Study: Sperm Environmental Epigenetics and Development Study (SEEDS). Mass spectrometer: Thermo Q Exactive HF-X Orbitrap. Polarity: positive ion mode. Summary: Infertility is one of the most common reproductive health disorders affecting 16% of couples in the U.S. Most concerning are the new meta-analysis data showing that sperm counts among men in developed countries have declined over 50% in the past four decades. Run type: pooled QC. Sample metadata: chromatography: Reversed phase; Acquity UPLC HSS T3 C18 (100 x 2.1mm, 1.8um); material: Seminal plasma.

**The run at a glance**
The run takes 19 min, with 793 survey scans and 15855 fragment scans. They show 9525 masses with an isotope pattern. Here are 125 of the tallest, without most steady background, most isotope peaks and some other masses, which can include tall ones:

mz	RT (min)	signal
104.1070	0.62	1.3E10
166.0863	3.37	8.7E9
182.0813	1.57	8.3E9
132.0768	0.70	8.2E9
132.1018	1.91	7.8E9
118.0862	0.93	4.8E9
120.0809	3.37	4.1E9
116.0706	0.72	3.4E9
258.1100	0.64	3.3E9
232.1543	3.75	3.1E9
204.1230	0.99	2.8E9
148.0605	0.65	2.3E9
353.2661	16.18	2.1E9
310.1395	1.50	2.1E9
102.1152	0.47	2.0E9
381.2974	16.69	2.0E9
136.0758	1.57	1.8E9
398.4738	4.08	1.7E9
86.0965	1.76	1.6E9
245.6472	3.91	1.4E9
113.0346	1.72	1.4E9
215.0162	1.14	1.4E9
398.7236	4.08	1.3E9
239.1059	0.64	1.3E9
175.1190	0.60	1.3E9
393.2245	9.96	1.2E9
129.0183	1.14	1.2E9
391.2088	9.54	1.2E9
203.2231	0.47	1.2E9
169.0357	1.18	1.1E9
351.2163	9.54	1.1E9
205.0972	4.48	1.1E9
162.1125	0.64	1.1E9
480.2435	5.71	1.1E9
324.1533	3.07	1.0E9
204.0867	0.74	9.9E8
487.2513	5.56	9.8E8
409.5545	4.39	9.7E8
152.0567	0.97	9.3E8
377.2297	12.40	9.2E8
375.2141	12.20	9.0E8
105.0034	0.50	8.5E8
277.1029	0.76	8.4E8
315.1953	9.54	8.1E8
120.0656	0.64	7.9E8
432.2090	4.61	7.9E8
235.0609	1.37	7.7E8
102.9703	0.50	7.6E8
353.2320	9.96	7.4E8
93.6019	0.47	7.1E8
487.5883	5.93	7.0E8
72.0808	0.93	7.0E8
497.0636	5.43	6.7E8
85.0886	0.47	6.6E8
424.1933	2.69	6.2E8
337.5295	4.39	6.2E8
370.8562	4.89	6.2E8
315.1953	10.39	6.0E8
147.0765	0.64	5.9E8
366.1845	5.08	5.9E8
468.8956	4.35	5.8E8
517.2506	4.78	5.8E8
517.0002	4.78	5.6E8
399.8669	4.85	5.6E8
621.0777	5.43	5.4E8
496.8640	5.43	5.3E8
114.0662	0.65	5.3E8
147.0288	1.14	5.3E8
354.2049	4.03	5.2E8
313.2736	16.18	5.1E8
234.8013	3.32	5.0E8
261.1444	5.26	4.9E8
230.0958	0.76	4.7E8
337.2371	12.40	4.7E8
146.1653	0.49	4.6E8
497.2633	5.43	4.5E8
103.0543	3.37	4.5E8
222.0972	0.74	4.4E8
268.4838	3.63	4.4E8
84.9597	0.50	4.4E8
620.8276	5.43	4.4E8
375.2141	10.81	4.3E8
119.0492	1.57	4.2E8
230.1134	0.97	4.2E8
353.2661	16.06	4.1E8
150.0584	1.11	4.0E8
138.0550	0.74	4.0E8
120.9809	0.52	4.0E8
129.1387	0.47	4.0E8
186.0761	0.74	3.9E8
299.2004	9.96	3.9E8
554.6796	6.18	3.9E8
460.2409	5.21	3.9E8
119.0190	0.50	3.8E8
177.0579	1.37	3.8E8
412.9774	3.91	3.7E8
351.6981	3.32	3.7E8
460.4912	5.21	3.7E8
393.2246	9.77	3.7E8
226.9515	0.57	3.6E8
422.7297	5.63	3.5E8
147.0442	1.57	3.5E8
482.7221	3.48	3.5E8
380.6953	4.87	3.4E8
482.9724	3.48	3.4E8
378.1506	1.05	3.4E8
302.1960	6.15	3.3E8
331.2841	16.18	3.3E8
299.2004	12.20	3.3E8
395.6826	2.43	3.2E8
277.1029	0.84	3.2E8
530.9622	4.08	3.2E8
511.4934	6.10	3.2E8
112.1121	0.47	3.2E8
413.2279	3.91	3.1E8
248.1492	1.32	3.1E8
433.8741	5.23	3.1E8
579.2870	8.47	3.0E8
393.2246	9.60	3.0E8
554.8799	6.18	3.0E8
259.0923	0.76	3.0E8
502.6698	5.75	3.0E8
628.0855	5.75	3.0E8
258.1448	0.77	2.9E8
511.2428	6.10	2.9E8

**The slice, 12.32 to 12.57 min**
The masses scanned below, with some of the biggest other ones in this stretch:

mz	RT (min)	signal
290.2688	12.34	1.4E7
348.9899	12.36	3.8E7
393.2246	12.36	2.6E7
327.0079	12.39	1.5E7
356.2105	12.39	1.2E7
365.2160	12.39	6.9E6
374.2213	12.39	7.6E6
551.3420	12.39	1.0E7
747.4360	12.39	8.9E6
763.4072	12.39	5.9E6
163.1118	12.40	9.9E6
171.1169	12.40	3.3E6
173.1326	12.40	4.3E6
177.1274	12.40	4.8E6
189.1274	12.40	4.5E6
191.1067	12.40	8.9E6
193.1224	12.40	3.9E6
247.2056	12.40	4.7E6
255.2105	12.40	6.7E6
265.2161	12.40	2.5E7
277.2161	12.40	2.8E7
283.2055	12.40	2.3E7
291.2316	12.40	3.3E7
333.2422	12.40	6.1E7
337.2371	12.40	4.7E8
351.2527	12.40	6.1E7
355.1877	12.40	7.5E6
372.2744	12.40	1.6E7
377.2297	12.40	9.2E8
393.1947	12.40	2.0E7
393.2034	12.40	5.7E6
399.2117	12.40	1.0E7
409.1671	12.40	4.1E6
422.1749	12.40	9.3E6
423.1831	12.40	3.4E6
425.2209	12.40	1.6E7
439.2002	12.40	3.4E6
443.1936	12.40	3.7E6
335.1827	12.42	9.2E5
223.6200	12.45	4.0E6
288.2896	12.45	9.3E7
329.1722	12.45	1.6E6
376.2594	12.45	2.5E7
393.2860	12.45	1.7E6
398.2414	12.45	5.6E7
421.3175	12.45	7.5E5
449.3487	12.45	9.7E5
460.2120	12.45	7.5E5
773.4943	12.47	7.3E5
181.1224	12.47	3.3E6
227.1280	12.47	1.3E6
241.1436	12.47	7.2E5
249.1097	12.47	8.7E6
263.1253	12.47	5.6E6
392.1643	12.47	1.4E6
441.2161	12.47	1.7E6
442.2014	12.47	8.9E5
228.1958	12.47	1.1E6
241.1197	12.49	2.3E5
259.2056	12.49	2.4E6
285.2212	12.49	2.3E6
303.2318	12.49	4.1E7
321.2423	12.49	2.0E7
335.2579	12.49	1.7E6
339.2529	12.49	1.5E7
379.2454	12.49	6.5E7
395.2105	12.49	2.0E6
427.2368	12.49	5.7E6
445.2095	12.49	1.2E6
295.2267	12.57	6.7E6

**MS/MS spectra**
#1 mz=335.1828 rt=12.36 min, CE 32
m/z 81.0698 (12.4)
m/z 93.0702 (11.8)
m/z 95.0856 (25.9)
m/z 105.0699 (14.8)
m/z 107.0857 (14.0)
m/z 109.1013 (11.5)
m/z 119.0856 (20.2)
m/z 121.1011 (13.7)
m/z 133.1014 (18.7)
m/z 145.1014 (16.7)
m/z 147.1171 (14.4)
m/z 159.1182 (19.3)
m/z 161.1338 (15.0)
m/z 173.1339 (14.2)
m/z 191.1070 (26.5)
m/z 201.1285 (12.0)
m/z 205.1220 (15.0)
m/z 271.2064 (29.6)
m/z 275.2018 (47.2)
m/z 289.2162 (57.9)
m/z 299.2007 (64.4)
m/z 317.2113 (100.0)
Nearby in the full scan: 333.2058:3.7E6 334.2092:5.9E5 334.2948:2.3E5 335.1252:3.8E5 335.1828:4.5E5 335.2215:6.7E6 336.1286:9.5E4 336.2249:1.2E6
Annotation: Ion formula probably C17H28NaO5+. This spectrum alone may not be enough to confirm it. The spectrum may be mixed.

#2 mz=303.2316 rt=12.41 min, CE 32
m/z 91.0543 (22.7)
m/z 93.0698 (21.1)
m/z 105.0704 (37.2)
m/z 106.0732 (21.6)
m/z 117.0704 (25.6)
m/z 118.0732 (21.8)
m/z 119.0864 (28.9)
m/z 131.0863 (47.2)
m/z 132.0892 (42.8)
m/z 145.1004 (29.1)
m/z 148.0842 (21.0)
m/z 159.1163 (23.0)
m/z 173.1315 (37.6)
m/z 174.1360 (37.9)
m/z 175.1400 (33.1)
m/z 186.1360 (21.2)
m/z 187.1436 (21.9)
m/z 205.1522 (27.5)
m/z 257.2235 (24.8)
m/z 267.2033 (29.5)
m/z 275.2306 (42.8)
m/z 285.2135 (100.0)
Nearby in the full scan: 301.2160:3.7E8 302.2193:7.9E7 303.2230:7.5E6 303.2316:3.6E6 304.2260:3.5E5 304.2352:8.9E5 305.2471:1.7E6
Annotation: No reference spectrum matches. No confident formula. Low-mass fragments fit 117.0704 C9H9+, 105.0704 C8H9+, 93.0698 C7H9+, 91.0543 C7H7+. The spectrum may be mixed.

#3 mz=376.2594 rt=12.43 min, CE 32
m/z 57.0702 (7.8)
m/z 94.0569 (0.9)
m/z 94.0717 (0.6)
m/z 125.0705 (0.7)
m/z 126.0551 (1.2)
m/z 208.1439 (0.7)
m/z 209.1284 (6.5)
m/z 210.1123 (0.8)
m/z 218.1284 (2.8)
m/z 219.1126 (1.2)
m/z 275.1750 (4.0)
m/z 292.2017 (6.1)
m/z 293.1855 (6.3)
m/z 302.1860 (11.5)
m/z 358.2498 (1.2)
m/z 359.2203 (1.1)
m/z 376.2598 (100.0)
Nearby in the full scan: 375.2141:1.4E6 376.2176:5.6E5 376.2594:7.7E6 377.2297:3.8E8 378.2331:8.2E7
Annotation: Composition C21H34N3O3+; not identified further. Likely class: Benzene and substituted derivatives.
Annotated peaks: m/z 57.0702 C4H9+; m/z 125.0705 C6H9N2O+; m/z 126.0551 C6H8NO2+; m/z 208.1439 C11H18N3O+; m/z 209.1284 C11H17N2O2+; m/z 210.1123 C11H16NO3+; m/z 218.1284 C12H16N3O+; m/z 219.1126 C12H15N2O2+; m/z 275.1750 C16H23N2O2+; m/z 292.2017 C16H26N3O2+ (C5H8O lost); m/z 293.1855 C16H25N2O3+ (C5H9N lost); m/z 302.1860 C17H24N3O2+ (C4H10O lost); m/z 358.2498 C21H32N3O2+ (H2O lost); m/z 376.2598 C21H34N3O3+ precursor

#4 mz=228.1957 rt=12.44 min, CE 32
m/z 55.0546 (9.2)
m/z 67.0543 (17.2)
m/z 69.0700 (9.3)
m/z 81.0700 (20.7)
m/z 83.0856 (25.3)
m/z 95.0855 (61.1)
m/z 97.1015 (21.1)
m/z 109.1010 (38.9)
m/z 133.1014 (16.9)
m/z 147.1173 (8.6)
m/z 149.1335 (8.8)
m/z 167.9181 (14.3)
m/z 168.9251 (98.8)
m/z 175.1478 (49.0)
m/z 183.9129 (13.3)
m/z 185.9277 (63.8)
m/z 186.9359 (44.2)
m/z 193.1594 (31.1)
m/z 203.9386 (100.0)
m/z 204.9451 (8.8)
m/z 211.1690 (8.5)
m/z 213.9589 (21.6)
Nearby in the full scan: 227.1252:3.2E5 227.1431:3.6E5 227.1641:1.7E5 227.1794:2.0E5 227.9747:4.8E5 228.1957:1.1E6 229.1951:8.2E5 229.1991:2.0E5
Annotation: Composition C13H26NO2+; not identified further.

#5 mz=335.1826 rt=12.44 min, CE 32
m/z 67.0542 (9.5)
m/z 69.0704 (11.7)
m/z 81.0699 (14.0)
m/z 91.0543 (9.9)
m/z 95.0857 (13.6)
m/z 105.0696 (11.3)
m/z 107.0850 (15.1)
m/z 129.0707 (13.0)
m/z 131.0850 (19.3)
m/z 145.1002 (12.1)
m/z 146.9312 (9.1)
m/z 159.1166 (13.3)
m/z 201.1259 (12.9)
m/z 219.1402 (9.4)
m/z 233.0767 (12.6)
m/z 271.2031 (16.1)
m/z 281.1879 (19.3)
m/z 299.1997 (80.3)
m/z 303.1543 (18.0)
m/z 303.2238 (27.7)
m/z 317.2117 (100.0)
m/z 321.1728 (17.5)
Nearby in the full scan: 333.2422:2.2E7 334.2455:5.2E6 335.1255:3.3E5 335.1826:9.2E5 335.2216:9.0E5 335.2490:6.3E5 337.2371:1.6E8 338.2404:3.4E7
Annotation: Ion formula probably C17H28NaO5+. This spectrum alone may not be enough to confirm it. The spectrum may be mixed.

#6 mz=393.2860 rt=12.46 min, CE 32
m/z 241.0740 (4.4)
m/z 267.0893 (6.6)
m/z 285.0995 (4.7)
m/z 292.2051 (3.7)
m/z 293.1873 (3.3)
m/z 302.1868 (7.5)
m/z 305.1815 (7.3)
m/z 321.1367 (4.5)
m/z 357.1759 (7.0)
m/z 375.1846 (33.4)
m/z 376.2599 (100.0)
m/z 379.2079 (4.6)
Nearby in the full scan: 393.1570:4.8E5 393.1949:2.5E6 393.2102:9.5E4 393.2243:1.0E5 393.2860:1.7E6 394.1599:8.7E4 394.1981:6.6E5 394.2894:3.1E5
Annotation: Elutes with scan 3, and the two masses fit one molecule, C21H33N3O3, as [M+H]+ there and [M+NH4]+ here. [M+NH4]+ of C21H33N3O3; best candidate, uncertain: CC(C)(C)C(=O)Nc1cc(NC(=O)C(C)(C)C)cc(NC(=O)C(C)(C)C)c1. Likely class: Benzene and substituted derivatives. A better scan would help confirm this. The spectrum may be mixed.
Annotated peaks: m/z 376.2599 C21H34N3O3+ (NH3 lost)
Candidates for C21H33N3O3 [M+NH4]+, with the chance of each: CC(C)(C)C(=O)Nc1cc(NC(=O)C(C)(C)C)cc(NC(=O)C(C)(C)C)c1: 61%; N-[3,5-bis(2-methylbutanoylamino)phenyl]-2-methylbutanamide, CCC(C)C(=O)Nc1cc(NC(=O)C(C)CC)cc(NC(=O)C(C)CC)c1: 4%; other: 35%

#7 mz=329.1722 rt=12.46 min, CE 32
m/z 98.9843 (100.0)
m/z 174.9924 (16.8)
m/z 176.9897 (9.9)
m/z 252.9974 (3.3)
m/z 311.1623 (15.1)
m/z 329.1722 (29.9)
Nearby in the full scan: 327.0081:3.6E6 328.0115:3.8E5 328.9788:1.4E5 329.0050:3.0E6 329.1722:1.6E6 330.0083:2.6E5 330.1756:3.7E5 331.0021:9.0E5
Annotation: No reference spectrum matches. Tentative formulas, best first: C13H30O7P+, score 0.52; C18H26NaO4+, score 0.12. Top candidate: [M+H]+ of C13H29O7P. If C13H30O7P+: assigned ions: 311.1623 C13H28O6P+, 98.9843 H4O4P+. The spectrum may be mixed.

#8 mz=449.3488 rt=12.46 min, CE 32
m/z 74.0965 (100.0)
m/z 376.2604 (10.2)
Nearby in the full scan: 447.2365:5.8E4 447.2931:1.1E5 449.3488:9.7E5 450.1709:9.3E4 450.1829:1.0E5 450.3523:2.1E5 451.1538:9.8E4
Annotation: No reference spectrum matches. Tentative formulas, best first: C25H45N4O3+, score 0.79. Top candidate: [M+H]+ of C25H44N4O3. If C25H45N4O3+: assigned ions: 376.2604 C21H34N3O3+, 74.0965 C4H12N+.

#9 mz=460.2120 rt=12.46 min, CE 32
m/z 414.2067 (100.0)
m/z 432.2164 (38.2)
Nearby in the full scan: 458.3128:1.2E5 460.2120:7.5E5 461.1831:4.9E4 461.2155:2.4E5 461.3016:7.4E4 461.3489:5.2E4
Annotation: C28H30NO5+ fits the precursor's mass; [M+H]+ of C28H29NO5. Structure not assigned.
Annotated peaks: m/z 414.2067 C27H28NO3+ (CH2O2 lost); m/z 432.2164 C27H30NO4+ (CO lost)

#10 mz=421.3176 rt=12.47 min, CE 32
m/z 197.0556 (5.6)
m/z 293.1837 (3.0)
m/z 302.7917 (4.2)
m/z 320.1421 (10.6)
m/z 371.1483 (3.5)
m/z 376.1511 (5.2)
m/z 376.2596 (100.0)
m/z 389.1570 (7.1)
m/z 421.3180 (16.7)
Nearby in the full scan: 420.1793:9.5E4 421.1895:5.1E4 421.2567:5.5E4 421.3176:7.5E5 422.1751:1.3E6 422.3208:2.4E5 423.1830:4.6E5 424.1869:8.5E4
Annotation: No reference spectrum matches. Tentative formulas, best first: C23H41N4O3+, score 0.15. Losses from the precursor: C2H7N to 376.2596.

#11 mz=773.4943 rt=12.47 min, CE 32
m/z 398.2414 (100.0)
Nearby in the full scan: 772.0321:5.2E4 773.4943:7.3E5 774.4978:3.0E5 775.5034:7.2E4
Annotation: [2M+Na]+ of C21H33N3O3; best candidate, uncertain: CC(C)(C)C(=O)Nc1cc(NC(=O)C(C)(C)C)cc(NC(=O)C(C)(C)C)c1. Likely class: Benzene and substituted derivatives. Another ion of the same compound would help confirm this.

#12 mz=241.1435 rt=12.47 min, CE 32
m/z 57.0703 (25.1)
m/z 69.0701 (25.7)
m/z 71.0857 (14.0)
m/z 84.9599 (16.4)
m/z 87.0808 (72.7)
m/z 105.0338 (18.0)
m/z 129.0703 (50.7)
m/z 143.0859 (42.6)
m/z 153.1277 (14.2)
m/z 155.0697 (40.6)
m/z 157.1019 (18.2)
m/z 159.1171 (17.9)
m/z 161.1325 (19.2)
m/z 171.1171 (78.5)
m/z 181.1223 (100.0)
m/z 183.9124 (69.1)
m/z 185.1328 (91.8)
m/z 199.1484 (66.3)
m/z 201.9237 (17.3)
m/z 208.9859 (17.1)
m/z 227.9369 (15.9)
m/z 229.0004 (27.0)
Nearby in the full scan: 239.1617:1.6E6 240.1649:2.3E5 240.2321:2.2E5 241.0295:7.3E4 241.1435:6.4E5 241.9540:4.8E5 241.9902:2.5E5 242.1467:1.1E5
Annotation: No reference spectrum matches. No confident formula. Losses from the precursor: C2H4O2 to 181.1223. Low-mass fragments fit 161.1325 C12H17+, 153.1277 C10H17O+, 87.0808 C5H11O+, 71.0857 C5H11+, 69.0701 C5H9+, 57.0703 C4H9+.

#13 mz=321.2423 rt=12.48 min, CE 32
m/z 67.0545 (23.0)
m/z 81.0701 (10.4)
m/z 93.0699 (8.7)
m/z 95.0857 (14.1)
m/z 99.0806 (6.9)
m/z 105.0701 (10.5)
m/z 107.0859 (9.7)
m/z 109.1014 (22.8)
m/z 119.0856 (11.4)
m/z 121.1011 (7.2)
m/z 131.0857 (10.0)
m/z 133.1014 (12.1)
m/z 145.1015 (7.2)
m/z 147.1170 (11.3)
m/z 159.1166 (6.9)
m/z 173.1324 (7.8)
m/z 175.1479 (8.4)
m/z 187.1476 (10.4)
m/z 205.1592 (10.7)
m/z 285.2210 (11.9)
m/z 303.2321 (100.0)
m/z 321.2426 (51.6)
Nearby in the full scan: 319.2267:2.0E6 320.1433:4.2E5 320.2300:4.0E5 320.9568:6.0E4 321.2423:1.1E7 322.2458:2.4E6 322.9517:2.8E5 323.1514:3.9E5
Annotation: Composition C20H33O3+; not identified further.
Annotated peaks: m/z 67.0545 C5H7+; m/z 81.0701 C6H9+; m/z 93.0699 C7H9+; m/z 95.0857 C7H11+; m/z 99.0806 C6H11O+; m/z 105.0701 C8H9+; m/z 107.0859 C8H11+; m/z 109.1014 C8H13+; m/z 119.0856 C9H11+; m/z 121.1011 C9H13+; m/z 131.0857 C10H11+; m/z 133.1014 C10H13+; m/z 145.1015 C11H13+; m/z 147.1170 C11H15+; m/z 159.1166 C12H15+; m/z 173.1324 C13H17+; m/z 175.1479 C13H19+; m/z 187.1476 C14H19+; m/z 205.1592 C14H21O+; m/z 285.2210 C20H29O+ (2 H2O lost); m/z 303.2321 C20H31O2+ (H2O lost); m/z 321.2426 C20H33O3+ precursor

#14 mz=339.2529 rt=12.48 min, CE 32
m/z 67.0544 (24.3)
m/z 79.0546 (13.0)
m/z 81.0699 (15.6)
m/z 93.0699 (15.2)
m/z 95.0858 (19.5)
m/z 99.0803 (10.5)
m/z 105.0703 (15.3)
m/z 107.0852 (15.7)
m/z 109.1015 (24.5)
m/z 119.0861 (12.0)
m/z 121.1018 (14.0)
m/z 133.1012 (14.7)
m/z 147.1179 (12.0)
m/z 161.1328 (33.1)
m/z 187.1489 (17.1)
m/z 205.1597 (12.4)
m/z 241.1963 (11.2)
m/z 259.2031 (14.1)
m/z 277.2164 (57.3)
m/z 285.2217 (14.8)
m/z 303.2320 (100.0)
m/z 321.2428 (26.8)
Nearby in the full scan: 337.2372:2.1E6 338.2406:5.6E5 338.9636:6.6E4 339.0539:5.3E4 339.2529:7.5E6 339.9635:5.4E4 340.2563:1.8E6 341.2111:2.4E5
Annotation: Composition C20H35O4+; not identified further.
Annotated peaks: m/z 67.0544 C5H7+; m/z 79.0546 C6H7+; m/z 81.0699 C6H9+; m/z 93.0699 C7H9+; m/z 95.0858 C7H11+; m/z 99.0803 C6H11O+; m/z 105.0703 C8H9+; m/z 107.0852 C8H11+; m/z 109.1015 C8H13+; m/z 119.0861 C9H11+; m/z 121.1018 C9H13+; m/z 133.1012 C10H13+; m/z 147.1179 C11H15+; m/z 161.1328 C12H17+; m/z 205.1597 C14H21O+; m/z 277.2164 C18H29O2+ (C2H6O2 lost); m/z 285.2217 C20H29O+ (3 H2O lost); m/z 303.2320 C20H31O2+ (2 H2O lost); m/z 321.2428 C20H33O3+ (H2O lost)

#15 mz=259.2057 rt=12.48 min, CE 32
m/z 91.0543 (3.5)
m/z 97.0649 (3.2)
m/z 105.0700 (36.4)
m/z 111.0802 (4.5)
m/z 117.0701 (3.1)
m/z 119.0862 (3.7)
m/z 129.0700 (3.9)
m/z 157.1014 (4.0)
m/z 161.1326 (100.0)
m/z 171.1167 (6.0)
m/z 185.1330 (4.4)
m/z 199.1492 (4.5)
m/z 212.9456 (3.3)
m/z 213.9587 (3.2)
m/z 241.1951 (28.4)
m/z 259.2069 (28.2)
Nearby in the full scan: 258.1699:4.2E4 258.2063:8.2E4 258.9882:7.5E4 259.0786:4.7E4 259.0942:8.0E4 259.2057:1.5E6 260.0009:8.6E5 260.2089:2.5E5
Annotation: Composition C18H27O+; not identified further.
Annotated peaks: m/z 105.0700 C8H9+; m/z 111.0802 C7H11O+; m/z 157.1014 C12H13+; m/z 161.1326 C12H17+ (C6H10O lost); m/z 171.1167 C13H15+ (C5H12O lost); m/z 185.1330 C14H17+ (C4H10O lost); m/z 199.1492 C15H19+ (C3H8O lost); m/z 241.1951 C18H25+ (H2O lost); m/z 259.2069 C18H27O+ precursor

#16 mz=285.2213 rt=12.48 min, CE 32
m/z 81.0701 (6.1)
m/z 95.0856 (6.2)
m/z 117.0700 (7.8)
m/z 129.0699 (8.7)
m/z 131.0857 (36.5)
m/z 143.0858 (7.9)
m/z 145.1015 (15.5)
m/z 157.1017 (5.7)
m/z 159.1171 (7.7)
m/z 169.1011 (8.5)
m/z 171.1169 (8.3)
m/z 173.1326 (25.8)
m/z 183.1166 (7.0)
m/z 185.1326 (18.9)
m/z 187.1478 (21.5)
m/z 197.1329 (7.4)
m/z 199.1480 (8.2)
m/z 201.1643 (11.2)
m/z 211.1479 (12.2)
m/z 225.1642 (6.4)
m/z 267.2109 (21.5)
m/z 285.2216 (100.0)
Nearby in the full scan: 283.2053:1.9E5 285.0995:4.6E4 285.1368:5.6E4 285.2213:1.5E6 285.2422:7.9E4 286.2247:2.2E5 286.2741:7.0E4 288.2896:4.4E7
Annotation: Comes out with scan 13, and the two masses fit one molecule, C20H32O3, as [M+H]+ there and [M+H-2H2O]+ here. That would make the ion C20H29O+.
Annotated peaks: m/z 81.0701 C6H9+; m/z 95.0856 C7H11+; m/z 117.0700 C9H9+; m/z 129.0699 C10H9+; m/z 131.0857 C10H11+; m/z 143.0858 C11H11+; m/z 145.1015 C11H13+; m/z 157.1017 C12H13+; m/z 159.1171 C12H15+; m/z 169.1011 C13H13+; m/z 171.1169 C13H15+; m/z 173.1326 C13H17+; m/z 183.1166 C14H15+; m/z 185.1326 C14H17+; m/z 187.1478 C14H19+ (C6H10O lost); m/z 197.1329 C15H17+ (C5H12O lost); m/z 199.1480 C15H19+ (C5H10O lost); m/z 201.1643 C15H21+ (C5H8O lost); m/z 211.1479 C16H19+ (C4H10O lost); m/z 225.1642 C17H21+ (C3H8O lost); m/z 267.2109 C20H27+ (H2O lost); m/z 285.2216 C20H29O+ precursor

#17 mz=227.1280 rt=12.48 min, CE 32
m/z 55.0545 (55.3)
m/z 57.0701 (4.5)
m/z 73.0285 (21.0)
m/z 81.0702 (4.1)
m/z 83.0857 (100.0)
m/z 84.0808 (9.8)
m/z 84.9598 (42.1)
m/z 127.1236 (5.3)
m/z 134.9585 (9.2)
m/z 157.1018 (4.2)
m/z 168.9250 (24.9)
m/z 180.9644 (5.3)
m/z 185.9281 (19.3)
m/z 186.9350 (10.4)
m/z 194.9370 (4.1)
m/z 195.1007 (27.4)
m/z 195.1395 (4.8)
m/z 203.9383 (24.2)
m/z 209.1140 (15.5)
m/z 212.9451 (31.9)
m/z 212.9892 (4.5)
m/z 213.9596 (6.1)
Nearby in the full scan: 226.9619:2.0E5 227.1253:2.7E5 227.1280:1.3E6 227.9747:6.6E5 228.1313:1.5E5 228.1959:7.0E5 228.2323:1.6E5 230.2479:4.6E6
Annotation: C12H19O4+; most likely C12H18O4 as [M+H]+. No structure assigned.

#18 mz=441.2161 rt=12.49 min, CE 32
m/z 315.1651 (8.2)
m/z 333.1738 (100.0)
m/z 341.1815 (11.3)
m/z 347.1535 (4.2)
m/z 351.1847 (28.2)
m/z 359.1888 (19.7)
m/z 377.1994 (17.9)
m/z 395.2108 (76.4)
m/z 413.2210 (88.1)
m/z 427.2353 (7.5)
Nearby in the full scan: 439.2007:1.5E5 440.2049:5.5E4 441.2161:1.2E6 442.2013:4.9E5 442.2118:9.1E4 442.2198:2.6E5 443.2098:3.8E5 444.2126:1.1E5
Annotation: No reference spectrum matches. Tentative formulas, best first: C22H34ClN2O5+, score 0.16; C20H33N4O5S+, score 0.12. Losses from the precursor: CO to 413.2210, CH2O2 to 395.2108, CH2O2 + H2O to 377.1994.

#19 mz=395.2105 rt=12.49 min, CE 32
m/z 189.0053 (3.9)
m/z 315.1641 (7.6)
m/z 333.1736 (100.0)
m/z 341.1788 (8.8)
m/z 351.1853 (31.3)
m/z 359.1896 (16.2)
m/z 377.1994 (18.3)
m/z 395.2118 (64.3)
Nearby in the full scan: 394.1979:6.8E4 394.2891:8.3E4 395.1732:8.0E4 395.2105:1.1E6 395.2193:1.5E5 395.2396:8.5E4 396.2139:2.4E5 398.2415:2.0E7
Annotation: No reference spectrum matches. No confident formula. Losses from the precursor: H2O to 377.1994, 2 H2O to 359.1896.

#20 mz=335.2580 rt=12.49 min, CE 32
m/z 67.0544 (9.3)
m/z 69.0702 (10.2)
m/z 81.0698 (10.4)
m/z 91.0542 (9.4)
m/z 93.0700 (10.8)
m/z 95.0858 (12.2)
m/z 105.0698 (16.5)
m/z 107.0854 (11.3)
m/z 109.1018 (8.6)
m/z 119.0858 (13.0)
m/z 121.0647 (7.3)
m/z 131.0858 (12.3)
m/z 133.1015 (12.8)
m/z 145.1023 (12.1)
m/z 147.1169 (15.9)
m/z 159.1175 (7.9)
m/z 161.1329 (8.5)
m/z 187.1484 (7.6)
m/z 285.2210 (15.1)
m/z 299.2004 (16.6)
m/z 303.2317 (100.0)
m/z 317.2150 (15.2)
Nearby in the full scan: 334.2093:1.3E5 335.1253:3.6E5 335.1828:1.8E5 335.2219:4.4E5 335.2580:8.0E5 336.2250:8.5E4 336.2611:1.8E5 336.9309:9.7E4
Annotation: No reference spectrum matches. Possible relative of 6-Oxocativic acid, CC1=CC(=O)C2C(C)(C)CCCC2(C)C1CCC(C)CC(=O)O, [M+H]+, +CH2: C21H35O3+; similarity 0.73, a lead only. Tentative formulas, best first: C21H35O3+, score 0.85. If C21H35O3+: fragments: 303.2317 C20H31O2+, 285.2210 C20H29O+, 187.1484 C14H19+, 161.1329 C12H17+, 159.1175 C12H15+, 147.1169 C11H15+, 133.1015 C10H13+, 131.0858 C10H11+, 121.0647 C8H9O+, 119.0858 C9H11+, 109.1018 C8H13+, 107.0854 C8H11+, 105.0698 C8H9+, 95.0858 C7H11+, 93.0700 C7H9+, 91.0542 C7H7+, 81.0698 C6H9+, 69.0702 C5H9+, 67.0544 C5H7+. Losses from the precursor: CH4O to 303.2317. The spectrum may be mixed.

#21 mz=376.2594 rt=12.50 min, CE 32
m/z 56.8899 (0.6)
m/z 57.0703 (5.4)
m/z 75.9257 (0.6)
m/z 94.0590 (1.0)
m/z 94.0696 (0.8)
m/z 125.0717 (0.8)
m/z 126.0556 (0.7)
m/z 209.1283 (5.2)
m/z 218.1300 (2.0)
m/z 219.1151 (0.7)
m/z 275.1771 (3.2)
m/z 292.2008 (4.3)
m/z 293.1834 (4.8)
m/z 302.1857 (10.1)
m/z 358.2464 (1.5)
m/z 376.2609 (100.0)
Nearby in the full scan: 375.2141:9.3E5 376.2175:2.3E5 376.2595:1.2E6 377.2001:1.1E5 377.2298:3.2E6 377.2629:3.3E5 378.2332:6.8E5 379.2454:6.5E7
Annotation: Elutes with scan 6, and the two masses fit one molecule, C21H33N3O3, as [M+NH4]+ there and [M+H]+ here. Likely CC(C)(C)C(=O)Nc1cc(NC(=O)C(C)(C)C)cc(NC(=O)C(C)(C)C)c1 (C21H33N3O3, [M+H]+). Likely class: Benzene and substituted derivatives.
Annotated peaks: m/z 57.0703 C4H9+; m/z 125.0717 C6H9N2O+; m/z 126.0556 C6H8NO2+; m/z 209.1283 C11H17N2O2+; m/z 302.1857 C17H24N3O2+ (C4H10O lost); m/z 376.2609 C21H34N3O3+ precursor
Candidates for C21H33N3O3 [M+H]+, with the chance of each: CC(C)(C)C(=O)Nc1cc(NC(=O)C(C)(C)C)cc(NC(=O)C(C)(C)C)c1: 74%; other: 26%

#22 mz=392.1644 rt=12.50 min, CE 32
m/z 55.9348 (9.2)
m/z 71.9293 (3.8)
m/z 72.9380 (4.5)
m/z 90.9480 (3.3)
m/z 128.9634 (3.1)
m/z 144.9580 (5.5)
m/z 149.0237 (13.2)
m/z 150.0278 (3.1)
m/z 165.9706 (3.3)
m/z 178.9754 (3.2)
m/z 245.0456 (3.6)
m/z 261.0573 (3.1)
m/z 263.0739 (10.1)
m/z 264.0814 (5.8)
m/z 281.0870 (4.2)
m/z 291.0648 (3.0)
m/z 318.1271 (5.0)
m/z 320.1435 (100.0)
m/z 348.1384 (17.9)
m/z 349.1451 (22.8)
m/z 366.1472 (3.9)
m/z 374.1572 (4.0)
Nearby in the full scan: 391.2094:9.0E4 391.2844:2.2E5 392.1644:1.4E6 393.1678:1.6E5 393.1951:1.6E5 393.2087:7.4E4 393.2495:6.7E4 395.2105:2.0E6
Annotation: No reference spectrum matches. Tentative formulas, best first: C19H26N3O4S+, score 0.17.

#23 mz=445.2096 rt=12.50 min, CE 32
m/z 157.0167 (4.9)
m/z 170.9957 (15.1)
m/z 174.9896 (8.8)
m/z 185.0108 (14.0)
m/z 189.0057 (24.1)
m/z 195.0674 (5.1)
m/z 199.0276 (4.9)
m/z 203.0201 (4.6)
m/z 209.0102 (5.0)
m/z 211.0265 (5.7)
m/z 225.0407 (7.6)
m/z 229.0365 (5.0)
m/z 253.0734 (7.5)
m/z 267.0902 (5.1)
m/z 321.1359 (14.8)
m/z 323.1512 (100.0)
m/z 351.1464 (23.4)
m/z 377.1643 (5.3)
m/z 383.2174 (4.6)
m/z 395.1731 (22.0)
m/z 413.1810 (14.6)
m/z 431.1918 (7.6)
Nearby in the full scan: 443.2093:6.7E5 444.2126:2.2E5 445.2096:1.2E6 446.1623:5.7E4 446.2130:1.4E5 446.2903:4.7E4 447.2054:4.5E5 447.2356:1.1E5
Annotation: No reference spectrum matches. Tentative formulas, best first: C21H34ClN2O6+, score 0.40.

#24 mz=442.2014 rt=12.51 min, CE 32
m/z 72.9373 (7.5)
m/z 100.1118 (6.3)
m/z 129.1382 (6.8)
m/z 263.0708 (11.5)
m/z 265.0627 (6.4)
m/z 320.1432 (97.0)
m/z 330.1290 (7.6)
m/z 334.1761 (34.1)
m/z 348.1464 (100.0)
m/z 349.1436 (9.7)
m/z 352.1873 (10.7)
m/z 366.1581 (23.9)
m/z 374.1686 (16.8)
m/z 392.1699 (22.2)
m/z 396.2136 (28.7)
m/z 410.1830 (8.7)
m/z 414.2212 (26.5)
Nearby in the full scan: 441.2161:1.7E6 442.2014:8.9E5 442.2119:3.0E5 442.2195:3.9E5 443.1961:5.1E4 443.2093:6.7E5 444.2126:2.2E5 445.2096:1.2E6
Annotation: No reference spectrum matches. No confident formula. Low-mass fragments fit 129.1382 C7H17N2+, 100.1118 C6H14N+.

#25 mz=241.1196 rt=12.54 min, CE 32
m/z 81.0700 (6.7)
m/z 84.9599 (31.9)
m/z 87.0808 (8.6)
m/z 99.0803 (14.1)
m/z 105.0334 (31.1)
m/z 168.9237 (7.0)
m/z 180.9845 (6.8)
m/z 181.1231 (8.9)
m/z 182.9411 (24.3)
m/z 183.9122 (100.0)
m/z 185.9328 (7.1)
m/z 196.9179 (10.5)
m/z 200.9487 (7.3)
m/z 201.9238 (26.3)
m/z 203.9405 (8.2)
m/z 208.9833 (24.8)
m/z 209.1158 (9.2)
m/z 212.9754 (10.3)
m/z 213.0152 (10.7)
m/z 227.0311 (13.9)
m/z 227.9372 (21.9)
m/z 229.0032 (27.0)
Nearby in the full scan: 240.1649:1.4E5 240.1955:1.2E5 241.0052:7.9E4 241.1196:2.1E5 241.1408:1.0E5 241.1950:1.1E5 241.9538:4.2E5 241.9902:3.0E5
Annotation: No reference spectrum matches. No confident formula. Low-mass fragments fit 99.0803 C6H11O+, 87.0808 C5H11O+, 81.0700 C6H9+. The spectrum may be mixed.

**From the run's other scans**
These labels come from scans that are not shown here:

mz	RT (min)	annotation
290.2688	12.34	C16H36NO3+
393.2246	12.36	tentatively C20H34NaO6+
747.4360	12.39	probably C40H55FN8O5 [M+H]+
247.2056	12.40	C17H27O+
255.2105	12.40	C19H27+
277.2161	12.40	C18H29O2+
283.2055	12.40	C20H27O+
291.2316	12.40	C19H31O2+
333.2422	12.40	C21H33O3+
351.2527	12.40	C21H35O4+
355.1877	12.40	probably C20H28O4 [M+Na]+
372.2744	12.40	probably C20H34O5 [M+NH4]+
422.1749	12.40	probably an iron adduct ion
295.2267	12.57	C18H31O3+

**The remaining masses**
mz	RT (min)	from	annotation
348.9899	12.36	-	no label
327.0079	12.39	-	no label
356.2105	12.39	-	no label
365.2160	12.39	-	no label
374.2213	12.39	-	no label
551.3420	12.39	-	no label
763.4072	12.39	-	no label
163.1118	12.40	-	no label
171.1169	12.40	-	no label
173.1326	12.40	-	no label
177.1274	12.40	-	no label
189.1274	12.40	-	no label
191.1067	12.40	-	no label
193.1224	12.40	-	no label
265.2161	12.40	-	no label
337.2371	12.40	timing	probably [M+H-H2O]+ of the molecule that gives 372.2744 (C20H34O5)
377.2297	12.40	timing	probably [M+Na]+ of the molecule that gives 372.2744 (C20H34O5)
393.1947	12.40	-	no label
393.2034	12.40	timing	probably [M+K]+ of the molecule that gives 372.2744 (C20H34O5)
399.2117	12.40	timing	probably [M+2Na-H]+ of the molecule that gives 372.2744 (C20H34O5)
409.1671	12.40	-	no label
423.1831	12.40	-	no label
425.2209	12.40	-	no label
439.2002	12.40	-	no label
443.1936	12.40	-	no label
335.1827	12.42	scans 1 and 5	tentatively C17H28NaO5+ (the spectrum may be mixed)
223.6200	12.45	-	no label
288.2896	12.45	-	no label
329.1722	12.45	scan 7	no label
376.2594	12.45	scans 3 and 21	likely CC(C)(C)C(=O)Nc1cc(NC(=O)C(C)(C)C)cc(NC(=O)C(C)(C)C)c1, C21H33N3O3 [M+H]+, usually a lab contaminant
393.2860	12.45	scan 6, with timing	probably [M+NH4]+ of the molecule that gives 376.2594 (C21H33N3O3), usually a lab contaminant
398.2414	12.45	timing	probably [M+Na]+ of the molecule that gives 376.2594 (C21H33N3O3), usually a lab contaminant
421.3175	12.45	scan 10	no label
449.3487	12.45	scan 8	no label
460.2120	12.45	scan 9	probably C28H29NO5 [M+H]+
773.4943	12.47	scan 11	tentatively CC(C)(C)C(=O)Nc1cc(NC(=O)C(C)(C)C)cc(NC(=O)C(C)(C)C)c1, C21H33N3O3 [2M+Na]+, usually a lab contaminant
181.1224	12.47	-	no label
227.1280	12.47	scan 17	probably C12H18O4 [M+H]+
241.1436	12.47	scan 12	no label
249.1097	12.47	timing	probably [M+Na]+ of the molecule that gives 227.1280 (C12H18O4)
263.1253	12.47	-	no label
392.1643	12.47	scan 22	no label
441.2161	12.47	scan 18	no label
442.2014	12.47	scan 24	no label
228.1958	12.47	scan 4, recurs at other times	probably C13H26NO2+ (perhaps background, or a peak's tail)
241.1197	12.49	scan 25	no label
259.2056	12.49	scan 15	C18H27O+
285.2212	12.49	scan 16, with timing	C20H29O+, probably an in-source fragment of the molecule that gives 339.2529 (C20H34O4)
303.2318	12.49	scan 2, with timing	probably [M+H-2H2O]+ of the molecule that gives 339.2529 (C20H34O4)
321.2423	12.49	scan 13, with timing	probably [M+H-H2O]+ of the molecule that gives 339.2529 (C20H34O4)
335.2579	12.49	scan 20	no label
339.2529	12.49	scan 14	C20H35O4+, which with 321.2423, 303.2318 and 285.2212 fits [M+H]+ of C20H34O4
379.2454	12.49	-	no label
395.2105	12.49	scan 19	no label
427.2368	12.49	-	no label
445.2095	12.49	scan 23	no label

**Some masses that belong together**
- At 12.40 min, 5 masses probably come from one molecule, C20H34O5: 372.2744 [M+NH4]+, 377.2297 [M+Na]+, 393.2034 [M+K]+, 337.2371 [M+H-H2O]+ and 399.2117 [M+2Na-H]+.
- At 12.45 min, 3 masses probably come from one molecule, likely CC(C)(C)C(=O)Nc1cc(NC(=O)C(C)(C)C)cc(NC(=O)C(C)(C)C)c1 (C21H33N3O3), usually a lab contaminant: 376.2594 [M+H]+, 398.2414 [M+Na]+ and 393.2860 [M+NH4]+.
- At 12.47 min, 2 masses probably come from one molecule, C12H18O4: 227.1280 [M+H]+ and 249.1097 [M+Na]+.
- At 12.49 min, 4 masses probably come from one molecule, C20H34O4: 339.2529 [M+H]+, 321.2423 [M+H-H2O]+, 303.2318 [M+H-2H2O]+ and 285.2212 fragment.